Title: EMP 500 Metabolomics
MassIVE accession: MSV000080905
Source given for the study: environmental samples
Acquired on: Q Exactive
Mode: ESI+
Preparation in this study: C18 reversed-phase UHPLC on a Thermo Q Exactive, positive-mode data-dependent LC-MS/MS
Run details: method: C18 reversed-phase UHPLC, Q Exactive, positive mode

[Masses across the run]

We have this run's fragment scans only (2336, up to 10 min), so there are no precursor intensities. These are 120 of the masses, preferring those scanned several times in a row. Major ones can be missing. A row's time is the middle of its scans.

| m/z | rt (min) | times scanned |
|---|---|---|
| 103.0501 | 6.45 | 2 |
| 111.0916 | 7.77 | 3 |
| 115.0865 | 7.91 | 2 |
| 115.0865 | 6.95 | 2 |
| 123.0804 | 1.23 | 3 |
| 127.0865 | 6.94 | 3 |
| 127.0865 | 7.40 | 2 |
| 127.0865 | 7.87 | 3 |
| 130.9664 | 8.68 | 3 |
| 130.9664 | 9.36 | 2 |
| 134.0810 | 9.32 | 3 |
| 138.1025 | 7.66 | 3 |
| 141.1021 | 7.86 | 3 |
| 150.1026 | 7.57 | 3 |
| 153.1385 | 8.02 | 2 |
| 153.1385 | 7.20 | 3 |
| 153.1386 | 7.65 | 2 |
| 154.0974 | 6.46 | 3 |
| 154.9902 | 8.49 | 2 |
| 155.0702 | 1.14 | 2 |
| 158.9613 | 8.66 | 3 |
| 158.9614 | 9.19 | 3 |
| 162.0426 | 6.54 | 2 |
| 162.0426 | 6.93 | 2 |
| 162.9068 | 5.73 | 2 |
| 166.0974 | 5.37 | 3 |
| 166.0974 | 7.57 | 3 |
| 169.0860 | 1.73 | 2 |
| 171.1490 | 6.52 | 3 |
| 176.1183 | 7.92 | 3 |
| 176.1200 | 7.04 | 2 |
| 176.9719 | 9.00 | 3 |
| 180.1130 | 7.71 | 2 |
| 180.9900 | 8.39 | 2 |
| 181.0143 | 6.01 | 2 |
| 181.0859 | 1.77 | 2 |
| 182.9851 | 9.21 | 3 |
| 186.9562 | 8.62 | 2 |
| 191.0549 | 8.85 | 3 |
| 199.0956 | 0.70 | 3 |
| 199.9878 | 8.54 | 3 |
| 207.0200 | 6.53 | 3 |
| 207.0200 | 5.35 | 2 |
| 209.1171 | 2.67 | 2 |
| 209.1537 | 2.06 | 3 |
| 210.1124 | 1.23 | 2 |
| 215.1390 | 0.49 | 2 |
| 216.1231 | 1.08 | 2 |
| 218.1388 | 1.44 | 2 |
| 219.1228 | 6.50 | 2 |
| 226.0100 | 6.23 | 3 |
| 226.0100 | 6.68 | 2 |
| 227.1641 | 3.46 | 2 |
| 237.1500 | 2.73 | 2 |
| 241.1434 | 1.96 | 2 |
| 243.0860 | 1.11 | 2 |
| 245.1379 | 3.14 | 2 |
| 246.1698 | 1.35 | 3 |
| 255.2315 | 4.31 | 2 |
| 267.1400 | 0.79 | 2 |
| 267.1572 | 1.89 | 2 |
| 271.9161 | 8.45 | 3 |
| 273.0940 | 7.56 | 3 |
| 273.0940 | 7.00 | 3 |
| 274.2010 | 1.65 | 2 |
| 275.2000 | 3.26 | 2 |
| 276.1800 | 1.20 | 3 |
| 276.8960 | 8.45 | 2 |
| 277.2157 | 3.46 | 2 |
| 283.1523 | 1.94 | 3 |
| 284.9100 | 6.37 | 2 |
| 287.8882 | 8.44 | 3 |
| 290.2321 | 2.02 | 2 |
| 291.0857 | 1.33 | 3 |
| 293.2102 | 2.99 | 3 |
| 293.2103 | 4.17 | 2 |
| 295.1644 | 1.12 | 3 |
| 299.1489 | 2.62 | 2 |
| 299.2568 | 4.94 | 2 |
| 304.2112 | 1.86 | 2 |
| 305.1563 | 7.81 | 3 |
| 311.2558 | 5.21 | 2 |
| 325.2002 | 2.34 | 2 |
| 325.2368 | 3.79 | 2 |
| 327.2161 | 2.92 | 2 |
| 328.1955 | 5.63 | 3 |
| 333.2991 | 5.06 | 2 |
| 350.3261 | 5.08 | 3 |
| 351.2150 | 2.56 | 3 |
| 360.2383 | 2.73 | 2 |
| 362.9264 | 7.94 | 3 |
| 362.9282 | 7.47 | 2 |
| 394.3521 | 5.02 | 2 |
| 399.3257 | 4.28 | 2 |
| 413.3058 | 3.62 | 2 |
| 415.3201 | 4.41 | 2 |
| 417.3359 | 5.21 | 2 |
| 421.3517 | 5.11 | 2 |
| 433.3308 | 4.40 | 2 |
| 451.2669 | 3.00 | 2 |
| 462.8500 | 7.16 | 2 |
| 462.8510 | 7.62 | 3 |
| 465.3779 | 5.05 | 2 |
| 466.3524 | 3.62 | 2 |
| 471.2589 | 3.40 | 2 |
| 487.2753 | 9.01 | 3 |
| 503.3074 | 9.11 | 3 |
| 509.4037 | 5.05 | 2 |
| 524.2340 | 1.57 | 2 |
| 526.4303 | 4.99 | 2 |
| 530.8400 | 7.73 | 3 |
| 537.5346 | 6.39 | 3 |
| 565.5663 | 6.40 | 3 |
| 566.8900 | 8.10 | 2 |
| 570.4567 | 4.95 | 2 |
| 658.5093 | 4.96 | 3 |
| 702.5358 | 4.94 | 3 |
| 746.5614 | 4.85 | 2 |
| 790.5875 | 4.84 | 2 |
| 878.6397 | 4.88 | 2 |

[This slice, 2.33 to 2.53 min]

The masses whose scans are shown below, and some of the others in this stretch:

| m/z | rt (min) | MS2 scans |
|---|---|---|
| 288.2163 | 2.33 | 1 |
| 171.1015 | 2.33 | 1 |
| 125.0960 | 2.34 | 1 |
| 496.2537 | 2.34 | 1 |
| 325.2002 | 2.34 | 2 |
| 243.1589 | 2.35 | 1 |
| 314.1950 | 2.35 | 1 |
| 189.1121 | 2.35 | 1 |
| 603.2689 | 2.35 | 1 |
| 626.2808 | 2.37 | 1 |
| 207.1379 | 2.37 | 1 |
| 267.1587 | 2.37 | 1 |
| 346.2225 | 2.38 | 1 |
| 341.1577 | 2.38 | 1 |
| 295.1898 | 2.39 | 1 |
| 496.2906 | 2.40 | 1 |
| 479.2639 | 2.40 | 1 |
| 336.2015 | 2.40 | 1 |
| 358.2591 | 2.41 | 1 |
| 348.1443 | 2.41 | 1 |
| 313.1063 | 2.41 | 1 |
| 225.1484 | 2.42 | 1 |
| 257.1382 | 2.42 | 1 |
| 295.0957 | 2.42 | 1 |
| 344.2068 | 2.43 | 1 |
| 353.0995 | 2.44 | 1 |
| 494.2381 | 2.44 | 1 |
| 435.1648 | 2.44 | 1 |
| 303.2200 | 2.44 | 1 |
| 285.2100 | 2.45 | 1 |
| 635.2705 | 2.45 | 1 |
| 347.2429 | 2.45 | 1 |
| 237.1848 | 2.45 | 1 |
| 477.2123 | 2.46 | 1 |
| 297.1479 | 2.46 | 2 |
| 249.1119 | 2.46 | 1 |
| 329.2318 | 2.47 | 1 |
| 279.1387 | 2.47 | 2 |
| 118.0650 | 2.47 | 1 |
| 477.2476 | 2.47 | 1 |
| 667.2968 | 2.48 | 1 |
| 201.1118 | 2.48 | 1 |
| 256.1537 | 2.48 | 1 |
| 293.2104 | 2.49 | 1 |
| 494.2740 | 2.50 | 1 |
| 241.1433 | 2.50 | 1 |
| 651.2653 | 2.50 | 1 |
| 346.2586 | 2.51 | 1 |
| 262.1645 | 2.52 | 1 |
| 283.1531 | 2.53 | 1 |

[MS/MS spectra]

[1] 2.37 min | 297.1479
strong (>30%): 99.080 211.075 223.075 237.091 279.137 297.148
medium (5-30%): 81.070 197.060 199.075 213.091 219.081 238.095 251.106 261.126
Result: Ion formula C19H21O3+; adduct and structure open.
Peak formulas, by exact mass:
  297.148 C19H21O3+ precursor
  279.137 C19H19O2+
  261.126 C19H17O+
  251.106 C17H15O2+
  237.091 C16H13O2+
  223.075 C15H11O2+
  219.081 C16H11O+
  213.091 C14H13O2+
  211.075 C14H11O2+
  199.075 C13H11O2+
  197.060 C13H9O2+
  99.080 C6H11O+
  81.070 C6H9+

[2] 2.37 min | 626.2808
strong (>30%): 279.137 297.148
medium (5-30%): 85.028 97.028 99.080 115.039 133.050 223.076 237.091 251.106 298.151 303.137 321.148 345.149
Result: C30H44NO13+; most likely C30H40O13 as [M+NH4]+. No structure assigned. Likely class: Lignan glycosides.
Peak formulas, by exact mass:
  321.148 C21H21O3+
  303.137 C21H19O2+
  297.148 C19H21O3+
  279.137 C19H19O2+
  251.106 C17H15O2+
  237.091 C16H13O2+
  223.076 C15H11O2+
  133.050 C5H9O4+
  115.039 C5H7O3+
  99.080 C6H11O+
  97.028 C5H5O2+
  85.028 C4H5O2+

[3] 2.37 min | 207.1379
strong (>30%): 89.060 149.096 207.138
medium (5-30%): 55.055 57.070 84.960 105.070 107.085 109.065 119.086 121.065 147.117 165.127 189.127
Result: Ion formula C13H19O2+; adduct and structure open.
Peak formulas, by exact mass:
  207.138 C13H19O2+ precursor
  189.127 C13H17O+
  165.127 C11H17O+
  149.096 C10H13O+
  147.117 C11H15+
  121.065 C8H9O+
  119.086 C9H11+
  109.065 C7H9O+
  107.085 C8H11+
  105.070 C8H9+
  57.070 C4H9+
  55.055 C4H7+

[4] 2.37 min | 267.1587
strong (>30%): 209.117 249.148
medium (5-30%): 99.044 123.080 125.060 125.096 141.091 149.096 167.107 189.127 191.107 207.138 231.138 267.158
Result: Ion formula C15H23O4+; adduct and structure open.
Peak formulas, by exact mass:
  267.158 C15H23O4+ precursor
  249.148 C15H21O3+
  231.138 C15H19O2+
  209.117 C12H17O3+
  207.138 C13H19O2+
  191.107 C12H15O2+
  189.127 C13H17O+
  167.107 C10H15O2+
  149.096 C10H13O+
  141.091 C8H13O2+
  125.096 C8H13O+
  125.060 C7H9O2+
  123.080 C8H11O+
  99.044 C5H7O2+

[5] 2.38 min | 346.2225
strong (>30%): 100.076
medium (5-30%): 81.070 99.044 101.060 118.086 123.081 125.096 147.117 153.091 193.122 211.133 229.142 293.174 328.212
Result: Ion formula C17H32NO6+; adduct and structure open.
Peak formulas, by exact mass:
  328.212 C17H30NO5+
  293.174 C17H25O4+
  229.142 C12H21O4+
  211.133 C12H19O3+
  153.091 C9H13O2+
  147.117 C11H15+
  125.096 C8H13O+
  123.081 C8H11O+
  118.086 C5H12NO2+
  101.060 C5H9O2+
  100.076 C5H10NO+
  99.044 C5H7O2+
  81.070 C6H9+

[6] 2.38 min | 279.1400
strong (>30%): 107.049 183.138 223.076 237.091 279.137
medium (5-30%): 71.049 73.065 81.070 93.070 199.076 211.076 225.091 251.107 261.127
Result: Fragments with one fitting formula: 93.070 C7H9+, 81.070 C6H9+, 73.065 C4H9O+, 71.049 C4H7O+.

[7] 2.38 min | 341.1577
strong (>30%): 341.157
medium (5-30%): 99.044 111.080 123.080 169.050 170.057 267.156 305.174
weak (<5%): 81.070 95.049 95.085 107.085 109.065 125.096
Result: Best ion formula, uncertain: C15H26NaO7+. The call may need more than this one scan.
Peak formulas, by exact mass:
  341.157 C15H26NaO7+ precursor
  267.156 C13H24NaO4+
  170.057 C8H10O4+•
  169.050 C8H9O4+
  125.096 C8H13O+
  123.080 C8H11O+
  111.080 C7H11O+
  109.065 C7H9O+
  107.085 C8H11+
  99.044 C5H7O2+
  95.085 C7H11+
  95.049 C6H7O+
  81.070 C6H9+

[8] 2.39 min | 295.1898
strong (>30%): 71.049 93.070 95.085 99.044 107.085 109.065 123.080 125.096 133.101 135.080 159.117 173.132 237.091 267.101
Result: C17H27O4+; most likely C17H26O4 as [M+H]+. No structure assigned.
Peak formulas, by exact mass:
  173.132 C13H17+
  159.117 C12H15+
  135.080 C9H11O+
  133.101 C10H13+
  125.096 C8H13O+
  123.080 C8H11O+
  109.065 C7H9O+
  107.085 C8H11+
  99.044 C5H7O2+
  95.085 C7H11+
  93.070 C7H9+
  71.049 C4H7O+

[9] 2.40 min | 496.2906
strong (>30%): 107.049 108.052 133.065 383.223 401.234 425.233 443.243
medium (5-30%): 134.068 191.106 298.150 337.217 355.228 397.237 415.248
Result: Best ion formula, uncertain: C26H42NO8+.
Peak formulas, by exact mass:
  443.243 C26H35O6+
  425.233 C26H33O5+
  415.248 C25H35O5+
  401.234 C24H33O5+
  397.237 C25H33O4+
  383.223 C24H31O4+
  355.228 C23H31O3+
  337.217 C23H29O2+
  298.150 C11H24NO8+
  191.106 C12H15O2+
  133.065 C9H9O+
  107.049 C7H7O+

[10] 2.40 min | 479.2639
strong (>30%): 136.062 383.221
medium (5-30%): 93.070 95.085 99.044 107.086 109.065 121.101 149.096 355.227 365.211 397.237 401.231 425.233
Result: Neutral losses: 3 H2O to 425.233. Fragments with one fitting formula: 121.101 C9H13+, 107.086 C8H11+, 95.085 C7H11+, 93.070 C7H9+.

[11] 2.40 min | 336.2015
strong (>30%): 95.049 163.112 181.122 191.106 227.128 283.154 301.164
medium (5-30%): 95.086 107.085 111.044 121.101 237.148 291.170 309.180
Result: Ion formula C15H30NO7+; adduct and structure open.
Peak formulas, by exact mass:
  301.164 C15H25O6+
  283.154 C15H23O5+
  237.148 C14H21O3+
  227.128 C12H19O4+
  191.106 C12H15O2+
  181.122 C11H17O2+
  163.112 C11H15O+
  121.101 C9H13+
  111.044 C6H7O2+
  107.085 C8H11+
  95.086 C7H11+
  95.049 C6H7O+

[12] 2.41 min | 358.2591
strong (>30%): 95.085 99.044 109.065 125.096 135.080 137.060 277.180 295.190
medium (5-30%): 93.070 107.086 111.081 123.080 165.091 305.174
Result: Best ion formula, uncertain: C19H36NO5+. This scan alone may not settle the call.
Peak formulas, by exact mass:
  295.190 C17H27O4+
  277.180 C17H25O3+
  165.091 C10H13O2+
  137.060 C8H9O2+
  135.080 C9H11O+
  125.096 C8H13O+
  123.080 C8H11O+
  111.081 C7H11O+
  109.065 C7H9O+
  107.086 C8H11+
  99.044 C5H7O2+
  95.085 C7H11+
  93.070 C7H9+

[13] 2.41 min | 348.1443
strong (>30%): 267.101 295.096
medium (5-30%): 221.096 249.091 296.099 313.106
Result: C18H22NO6+; most likely C18H18O6 as [M+NH4]+. No structure assigned.
Peak formulas, by exact mass:
  313.106 C18H17O5+
  295.096 C18H15O4+
  267.101 C17H15O3+
  249.091 C17H13O2+
  221.096 C16H13O+
Possible structures for C18H18O6 [M+NH4]+ (probability):
  9% O=C(O)CCc1ccc(O)c(-c2cc(CCC(=O)O)ccc2O)c1
  4% 2,2-bis(3-hydroxyphenyl)hexanedioic acid, O=C(O)CCCC(C(=O)O)(c1cccc(O)c1)c1cccc(O)c1
  3% O=C(O)CCc1cccc(O)c1-c1c(O)cccc1CCC(=O)O (in silico)
  84% something else

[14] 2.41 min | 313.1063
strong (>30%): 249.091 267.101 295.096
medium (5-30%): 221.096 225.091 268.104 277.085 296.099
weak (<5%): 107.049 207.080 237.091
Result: Appears at about the same time as scan 13, and together they fit one molecule, C18H18O6, as [M+NH4]+ there and [M+H-H2O]+ here. The ion is then C18H17O5+.
Peak formulas, by exact mass:
  295.096 C18H15O4+
  277.085 C18H13O3+
  267.101 C17H15O3+
  249.091 C17H13O2+
  237.091 C16H13O2+
  225.091 C15H13O2+
  221.096 C16H13O+
  207.080 C15H11O+
  107.049 C7H7O+

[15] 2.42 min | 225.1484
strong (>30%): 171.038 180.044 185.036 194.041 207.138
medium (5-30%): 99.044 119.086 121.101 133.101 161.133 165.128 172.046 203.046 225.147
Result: Best ion formula, uncertain: C13H21O3+. Some main peaks are unassigned, so the spectrum may be mixed.

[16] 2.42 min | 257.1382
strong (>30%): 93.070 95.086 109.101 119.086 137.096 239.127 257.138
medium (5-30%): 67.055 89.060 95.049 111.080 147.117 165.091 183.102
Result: C13H21O5+; most likely C13H20O5 as [M+H]+. No structure assigned.
Peak formulas, by exact mass:
  257.138 C13H21O5+ precursor
  239.127 C13H19O4+
  183.102 C10H15O3+
  165.091 C10H13O2+
  147.117 C11H15+
  137.096 C9H13O+
  119.086 C9H11+
  111.080 C7H11O+
  109.101 C8H13+
  95.086 C7H11+
  95.049 C6H7O+
  93.070 C7H9+
  89.060 C4H9O2+
  67.055 C5H7+

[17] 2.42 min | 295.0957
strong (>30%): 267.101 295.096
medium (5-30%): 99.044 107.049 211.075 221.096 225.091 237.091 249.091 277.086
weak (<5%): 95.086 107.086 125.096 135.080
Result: Appears at about the same time as scan 13, and together they fit one molecule, C18H18O6, as [M+NH4]+ there and [M+H-2H2O]+ here. That would make the ion C18H15O4+.
Peak formulas, by exact mass:
  295.096 C18H15O4+ precursor
  277.086 C18H13O3+
  267.101 C17H15O3+
  249.091 C17H13O2+
  237.091 C16H13O2+
  225.091 C15H13O2+
  221.096 C16H13O+
  211.075 C14H11O2+
  107.049 C7H7O+
  99.044 C5H7O2+

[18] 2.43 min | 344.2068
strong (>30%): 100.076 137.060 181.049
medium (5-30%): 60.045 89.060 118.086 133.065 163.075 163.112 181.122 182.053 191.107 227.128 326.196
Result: C17H30NO6+; most likely C17H29NO6 as [M+H]+. No structure assigned.
Peak formulas, by exact mass:
  326.196 C17H28NO5+
  227.128 C12H19O4+
  181.122 C11H17O2+
  181.049 C9H9O4+
  163.112 C11H15O+
  163.075 C10H11O2+
  137.060 C8H9O2+
  133.065 C9H9O+
  118.086 C5H12NO2+
  100.076 C5H10NO+
  89.060 C4H9O2+
  60.045 C2H6NO+

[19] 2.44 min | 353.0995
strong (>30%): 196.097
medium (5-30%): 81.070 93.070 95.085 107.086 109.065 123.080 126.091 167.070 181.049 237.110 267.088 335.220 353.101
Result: Elutes with scan 13, and the two masses fit one molecule, C18H18O6, as [M+NH4]+ there and [M+Na]+ here. That would make the ion C18H18NaO6+.

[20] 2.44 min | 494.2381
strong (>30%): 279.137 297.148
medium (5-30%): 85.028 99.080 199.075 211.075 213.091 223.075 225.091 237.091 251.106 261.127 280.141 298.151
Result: C25H36NO9+; most likely C25H32O9 as [M+NH4]+. No structure assigned.
Peak formulas, by exact mass:
  297.148 C19H21O3+
  261.127 C19H17O+
  251.106 C17H15O2+
  237.091 C16H13O2+
  225.091 C15H13O2+
  223.075 C15H11O2+
  213.091 C14H13O2+
  211.075 C14H11O2+
  199.075 C13H11O2+
  99.080 C6H11O+
  85.028 C4H5O2+

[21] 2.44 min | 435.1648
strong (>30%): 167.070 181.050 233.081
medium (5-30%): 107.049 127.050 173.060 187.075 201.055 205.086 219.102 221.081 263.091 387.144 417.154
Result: C22H27O9+; most likely C22H26O9 as [M+H]+. No structure assigned. Likely class: Furanoid lignans.
Peak formulas, by exact mass:
  417.154 C22H25O8+
  387.144 C21H23O7+
  263.091 C14H15O5+
  233.081 C13H13O4+
  221.081 C12H13O4+
  219.102 C13H15O3+
  205.086 C12H13O3+
  201.055 C12H9O3+
  187.075 C12H11O2+
  181.050 C9H9O4+
  173.060 C11H9O2+
  167.070 C9H11O3+
  107.049 C7H7O+
Possible structures for C22H26O9 [M+H]+ (probability):
  49% Ciwujiatone, COc1cc(C(=O)C2COC(c3cc(OC)c(O)c(OC)c3)C2CO)cc(OC)c1O
  51% something else

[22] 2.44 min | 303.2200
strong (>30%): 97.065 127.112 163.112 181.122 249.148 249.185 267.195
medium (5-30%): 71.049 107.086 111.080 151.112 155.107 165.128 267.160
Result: Fragments with one fitting formula: 71.049 C4H7O+.

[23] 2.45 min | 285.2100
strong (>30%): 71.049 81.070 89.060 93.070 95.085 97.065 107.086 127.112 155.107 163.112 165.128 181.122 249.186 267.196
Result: Best ion formula, uncertain: C12H30NO6+. What was isolated is the M+1 isotope of that ion.

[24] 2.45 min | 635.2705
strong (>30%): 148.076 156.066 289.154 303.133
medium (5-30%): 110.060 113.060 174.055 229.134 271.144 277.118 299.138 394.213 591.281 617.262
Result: C33H39N4O9+; most likely C33H38N4O9 as [M+H]+. No structure assigned. Likely class: Tetrapyrroles and derivatives.
Peak formulas, by exact mass:
  617.262 C33H37N4O8+
  591.281 C32H39N4O7+
  394.213 C23H28N3O3+
  303.133 C16H19N2O4+
  299.138 C17H19N2O3+
  289.154 C16H21N2O3+
  277.118 C14H17N2O4+
  271.144 C16H19N2O2+
  229.134 C14H17N2O+
  174.055 C10H8NO2+
  156.066 C7H10NO3+
  148.076 C9H10NO+
  113.060 C6H9O2+
  110.060 C6H8NO+

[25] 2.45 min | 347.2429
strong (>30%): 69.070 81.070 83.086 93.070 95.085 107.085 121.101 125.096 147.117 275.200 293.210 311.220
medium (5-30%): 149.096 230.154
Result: C18H35O6+; most likely C18H34O6 as [M+H]+. No structure assigned.
Peak formulas, by exact mass:
  311.220 C18H31O4+
  293.210 C18H29O3+
  275.200 C18H27O2+
  149.096 C10H13O+
  147.117 C11H15+
  125.096 C8H13O+
  121.101 C9H13+
  107.085 C8H11+
  95.085 C7H11+
  93.070 C7H9+
  83.086 C6H11+
  81.070 C6H9+
  69.070 C5H9+

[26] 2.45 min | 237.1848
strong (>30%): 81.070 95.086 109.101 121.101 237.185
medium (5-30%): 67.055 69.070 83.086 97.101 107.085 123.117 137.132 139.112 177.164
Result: Ion formula C15H25O2+; adduct and structure open.
Peak formulas, by exact mass:
  237.185 C15H25O2+ precursor
  177.164 C13H21+
  139.112 C9H15O+
  137.132 C10H17+
  123.117 C9H15+
  121.101 C9H13+
  109.101 C8H13+
  107.085 C8H11+
  97.101 C7H13+
  95.086 C7H11+
  83.086 C6H11+
  81.070 C6H9+
  69.070 C5H9+
  67.055 C5H7+

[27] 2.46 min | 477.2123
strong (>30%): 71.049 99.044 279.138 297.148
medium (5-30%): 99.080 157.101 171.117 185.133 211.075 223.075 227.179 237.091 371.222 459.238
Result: Best ion formula, uncertain: C25H33O9+.
Peak formulas, by exact mass:
  371.222 C23H31O4+
  297.148 C19H21O3+
  279.138 C19H19O2+
  237.091 C16H13O2+
  227.179 C17H23+
  223.075 C15H11O2+
  211.075 C14H11O2+
  185.133 C14H17+
  171.117 C13H15+
  157.101 C12H13+
  99.080 C6H11O+
  99.044 C5H7O2+
  71.049 C4H7O+
Possible structures for C25H32O9 [M+H]+ (probability):
  19% OCC1OC(OC2CCc3ccc(O)c(c3)-c3cc(ccc3O)CCC(O)C2)C(O)C(O)C1O
  81% something else

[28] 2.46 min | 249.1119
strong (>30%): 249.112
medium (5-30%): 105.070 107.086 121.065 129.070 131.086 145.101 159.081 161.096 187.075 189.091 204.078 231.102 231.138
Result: Ion formula C14H17O4+; adduct and structure open.
Peak formulas, by exact mass:
  249.112 C14H17O4+ precursor
  231.102 C14H15O3+
  204.078 C12H12O3+•
  189.091 C12H13O2+
  187.075 C12H11O2+
  161.096 C11H13O+
  159.081 C11H11O+
  145.101 C11H13+
  131.086 C10H11+
  129.070 C10H9+
  121.065 C8H9O+
  107.086 C8H11+
  105.070 C8H9+

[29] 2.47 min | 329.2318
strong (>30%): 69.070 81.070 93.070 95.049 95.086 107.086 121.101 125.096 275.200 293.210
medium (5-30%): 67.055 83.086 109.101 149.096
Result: Elutes with scan 25, and the two masses fit one molecule, C18H34O6, as [M+H]+ there and [M+H-H2O]+ here. The ion is then C18H33O5+.
Peak formulas, by exact mass:
  293.210 C18H29O3+
  275.200 C18H27O2+
  149.096 C10H13O+
  125.096 C8H13O+
  121.101 C9H13+
  109.101 C8H13+
  107.086 C8H11+
  95.086 C7H11+
  95.049 C6H7O+
  93.070 C7H9+
  83.086 C6H11+
  81.070 C6H9+
  69.070 C5H9+
  67.055 C5H7+

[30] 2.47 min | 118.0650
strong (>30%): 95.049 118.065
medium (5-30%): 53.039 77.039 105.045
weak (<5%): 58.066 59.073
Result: Best ion formula, uncertain: C8H8N+.

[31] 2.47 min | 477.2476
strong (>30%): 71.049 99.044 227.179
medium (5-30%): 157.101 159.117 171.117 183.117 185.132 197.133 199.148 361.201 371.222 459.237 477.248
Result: C26H37O8+; most likely C26H36O8 as [M+H]+. No structure assigned.
Peak formulas, by exact mass:
  477.248 C26H37O8+ precursor
  459.237 C26H35O7+
  371.222 C23H31O4+
  361.201 C21H29O5+
  227.179 C17H23+
  199.148 C15H19+
  197.133 C15H17+
  185.132 C14H17+
  183.117 C14H15+
  171.117 C13H15+
  159.117 C12H15+
  157.101 C12H13+
  99.044 C5H7O2+
  71.049 C4H7O+

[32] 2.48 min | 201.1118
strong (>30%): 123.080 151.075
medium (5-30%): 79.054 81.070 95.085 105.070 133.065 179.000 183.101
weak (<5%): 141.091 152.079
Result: C10H17O4+; most likely C10H16O4 as [M+H]+. No structure assigned.
Peak formulas, by exact mass:
  183.101 C10H15O3+
  151.075 C9H11O2+
  141.091 C8H13O2+
  133.065 C9H9O+
  123.080 C8H11O+
  105.070 C8H9+
  95.085 C7H11+
  81.070 C6H9+
  79.054 C6H7+
Possible structures for C10H16O4 [M+H]+ (probability):
  13% COC(=O)C1C(CC=O)CC(O)C1C
  5% COC(=O)C1CC2CCC1C(O)C2O
  4% 2-(4-methoxycarbonylcyclohexyl)acetic acid, COC(=O)C1CCC(CC(=O)O)CC1
  3% methyl 5-(5-oxooxolan-2-yl)pentanoate, COC(=O)CCCCC1CCC(=O)O1
  75% something else

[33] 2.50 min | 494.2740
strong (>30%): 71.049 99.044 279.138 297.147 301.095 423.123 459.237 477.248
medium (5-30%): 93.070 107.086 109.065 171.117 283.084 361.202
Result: Elutes with scan 31, and together they fit one molecule, C26H36O8, as [M+H]+ there and [M+NH4]+ here. The ion is then C26H40NO8+.
Peak formulas, by exact mass:
  477.248 C26H37O8+
  459.237 C26H35O7+
  361.202 C21H29O5+
  171.117 C13H15+
  109.065 C7H9O+
  107.086 C8H11+
  99.044 C5H7O2+
  93.070 C7H9+
  71.049 C4H7O+

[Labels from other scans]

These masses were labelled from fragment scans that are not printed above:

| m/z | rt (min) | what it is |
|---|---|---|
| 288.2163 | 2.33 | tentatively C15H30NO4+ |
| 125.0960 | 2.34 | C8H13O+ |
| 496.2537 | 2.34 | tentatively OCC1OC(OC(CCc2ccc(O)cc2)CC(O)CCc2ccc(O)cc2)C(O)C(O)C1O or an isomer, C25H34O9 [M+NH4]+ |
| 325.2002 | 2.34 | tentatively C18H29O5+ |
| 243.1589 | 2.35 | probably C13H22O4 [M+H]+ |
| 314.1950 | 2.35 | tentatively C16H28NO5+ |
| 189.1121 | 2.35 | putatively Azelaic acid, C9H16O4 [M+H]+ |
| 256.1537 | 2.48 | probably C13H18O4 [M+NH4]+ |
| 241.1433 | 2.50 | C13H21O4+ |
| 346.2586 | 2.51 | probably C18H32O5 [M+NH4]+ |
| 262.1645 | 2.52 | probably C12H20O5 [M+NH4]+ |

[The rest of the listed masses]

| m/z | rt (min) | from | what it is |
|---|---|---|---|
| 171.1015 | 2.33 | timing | probably [M+H-H2O]+ of the molecule that gives 189.1121 (putatively Azelaic acid) |
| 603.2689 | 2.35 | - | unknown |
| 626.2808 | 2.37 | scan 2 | probably C30H40O13 [M+NH4]+ |
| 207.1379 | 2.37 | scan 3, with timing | probably [M+H-2H2O]+ of the molecule that gives 243.1589 (C13H22O4) |
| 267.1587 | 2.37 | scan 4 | C15H23O4+ |
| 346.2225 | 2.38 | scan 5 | C17H32NO6+ |
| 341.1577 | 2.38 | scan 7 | tentatively C15H26NaO7+ |
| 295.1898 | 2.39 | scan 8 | probably C17H26O4 [M+H]+ |
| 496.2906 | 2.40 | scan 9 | tentatively C26H42NO8+ |
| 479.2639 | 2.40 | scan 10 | unknown |
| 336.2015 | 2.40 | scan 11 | C15H30NO7+ |
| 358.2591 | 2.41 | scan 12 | tentatively C19H36NO5+ |
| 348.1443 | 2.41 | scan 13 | probably C18H18O6 [M+NH4]+ |
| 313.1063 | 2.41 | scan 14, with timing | probably [M+H-H2O]+ of the molecule that gives 348.1443 (C18H18O6) |
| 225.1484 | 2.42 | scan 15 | tentatively C13H21O3+ (the spectrum may be mixed) |
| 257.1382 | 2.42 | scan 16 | probably C13H20O5 [M+H]+ |
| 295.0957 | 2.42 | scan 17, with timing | C18H15O4+, though it may just be [M+K]+ of the molecule that gives 257.1382 (C13H20O5) |
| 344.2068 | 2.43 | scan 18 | probably C17H29NO6 [M+H]+ |
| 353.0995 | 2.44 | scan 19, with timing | probably [M+Na]+ of the molecule that gives 348.1443 (C18H18O6) |
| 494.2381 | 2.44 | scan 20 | probably C25H32O9 [M+NH4]+ |
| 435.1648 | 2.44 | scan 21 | probably C22H26O9 [M+H]+ |
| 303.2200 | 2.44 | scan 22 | unknown |
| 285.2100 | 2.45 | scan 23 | perhaps an isotope peak of C12H30NO6+ |
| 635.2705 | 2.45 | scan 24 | probably C33H38N4O9 [M+H]+ |
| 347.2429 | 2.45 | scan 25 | probably C18H34O6 [M+H]+ |
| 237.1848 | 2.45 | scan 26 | C15H25O2+ |
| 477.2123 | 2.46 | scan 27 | tentatively C25H33O9+ |
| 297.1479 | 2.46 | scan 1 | C19H21O3+ |
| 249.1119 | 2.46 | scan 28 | C14H17O4+ |
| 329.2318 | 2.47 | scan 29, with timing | probably [M+H-H2O]+ of the molecule that gives 347.2429 (C18H34O6) |
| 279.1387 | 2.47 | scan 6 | unknown |
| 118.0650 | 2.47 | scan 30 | tentatively C8H8N+ |
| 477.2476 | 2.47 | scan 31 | probably C26H36O8 [M+H]+ |
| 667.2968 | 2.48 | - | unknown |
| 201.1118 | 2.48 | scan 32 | probably C10H16O4 [M+H]+ |
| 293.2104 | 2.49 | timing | probably [M+H-2H2O]+ of the molecule that gives 346.2586 (C18H32O5) |
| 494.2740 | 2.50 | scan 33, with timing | probably [M+NH4]+ of the molecule that gives 477.2476 (C26H36O8) |
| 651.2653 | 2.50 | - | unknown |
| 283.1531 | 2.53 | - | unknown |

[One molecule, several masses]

- At 2.35 min, 2 masses probably come from one molecule, C13H22O4: 243.1589 [M+H]+ and 207.1379 [M+H-2H2O]+.
- At 2.35 min, 2 masses probably come from one molecule, putatively Azelaic acid (C9H16O4): 189.1121 [M+H]+ and 171.1015 [M+H-H2O]+.
- At 2.41 min, 3 masses probably come from one molecule, C18H18O6: 348.1443 [M+NH4]+, 353.0995 [M+Na]+ and 313.1063 [M+H-H2O]+.
- At 2.45 min, 2 masses probably come from one molecule, C18H34O6: 347.2429 [M+H]+ and 329.2318 [M+H-H2O]+.
- At 2.47 min, 2 masses probably come from one molecule, C26H36O8: 477.2476 [M+H]+ and 494.2740 [M+NH4]+.
- At 2.51 min, 2 masses probably come from one molecule, C18H32O5: 346.2586 [M+NH4]+ and 293.2104 [M+H-2H2O]+.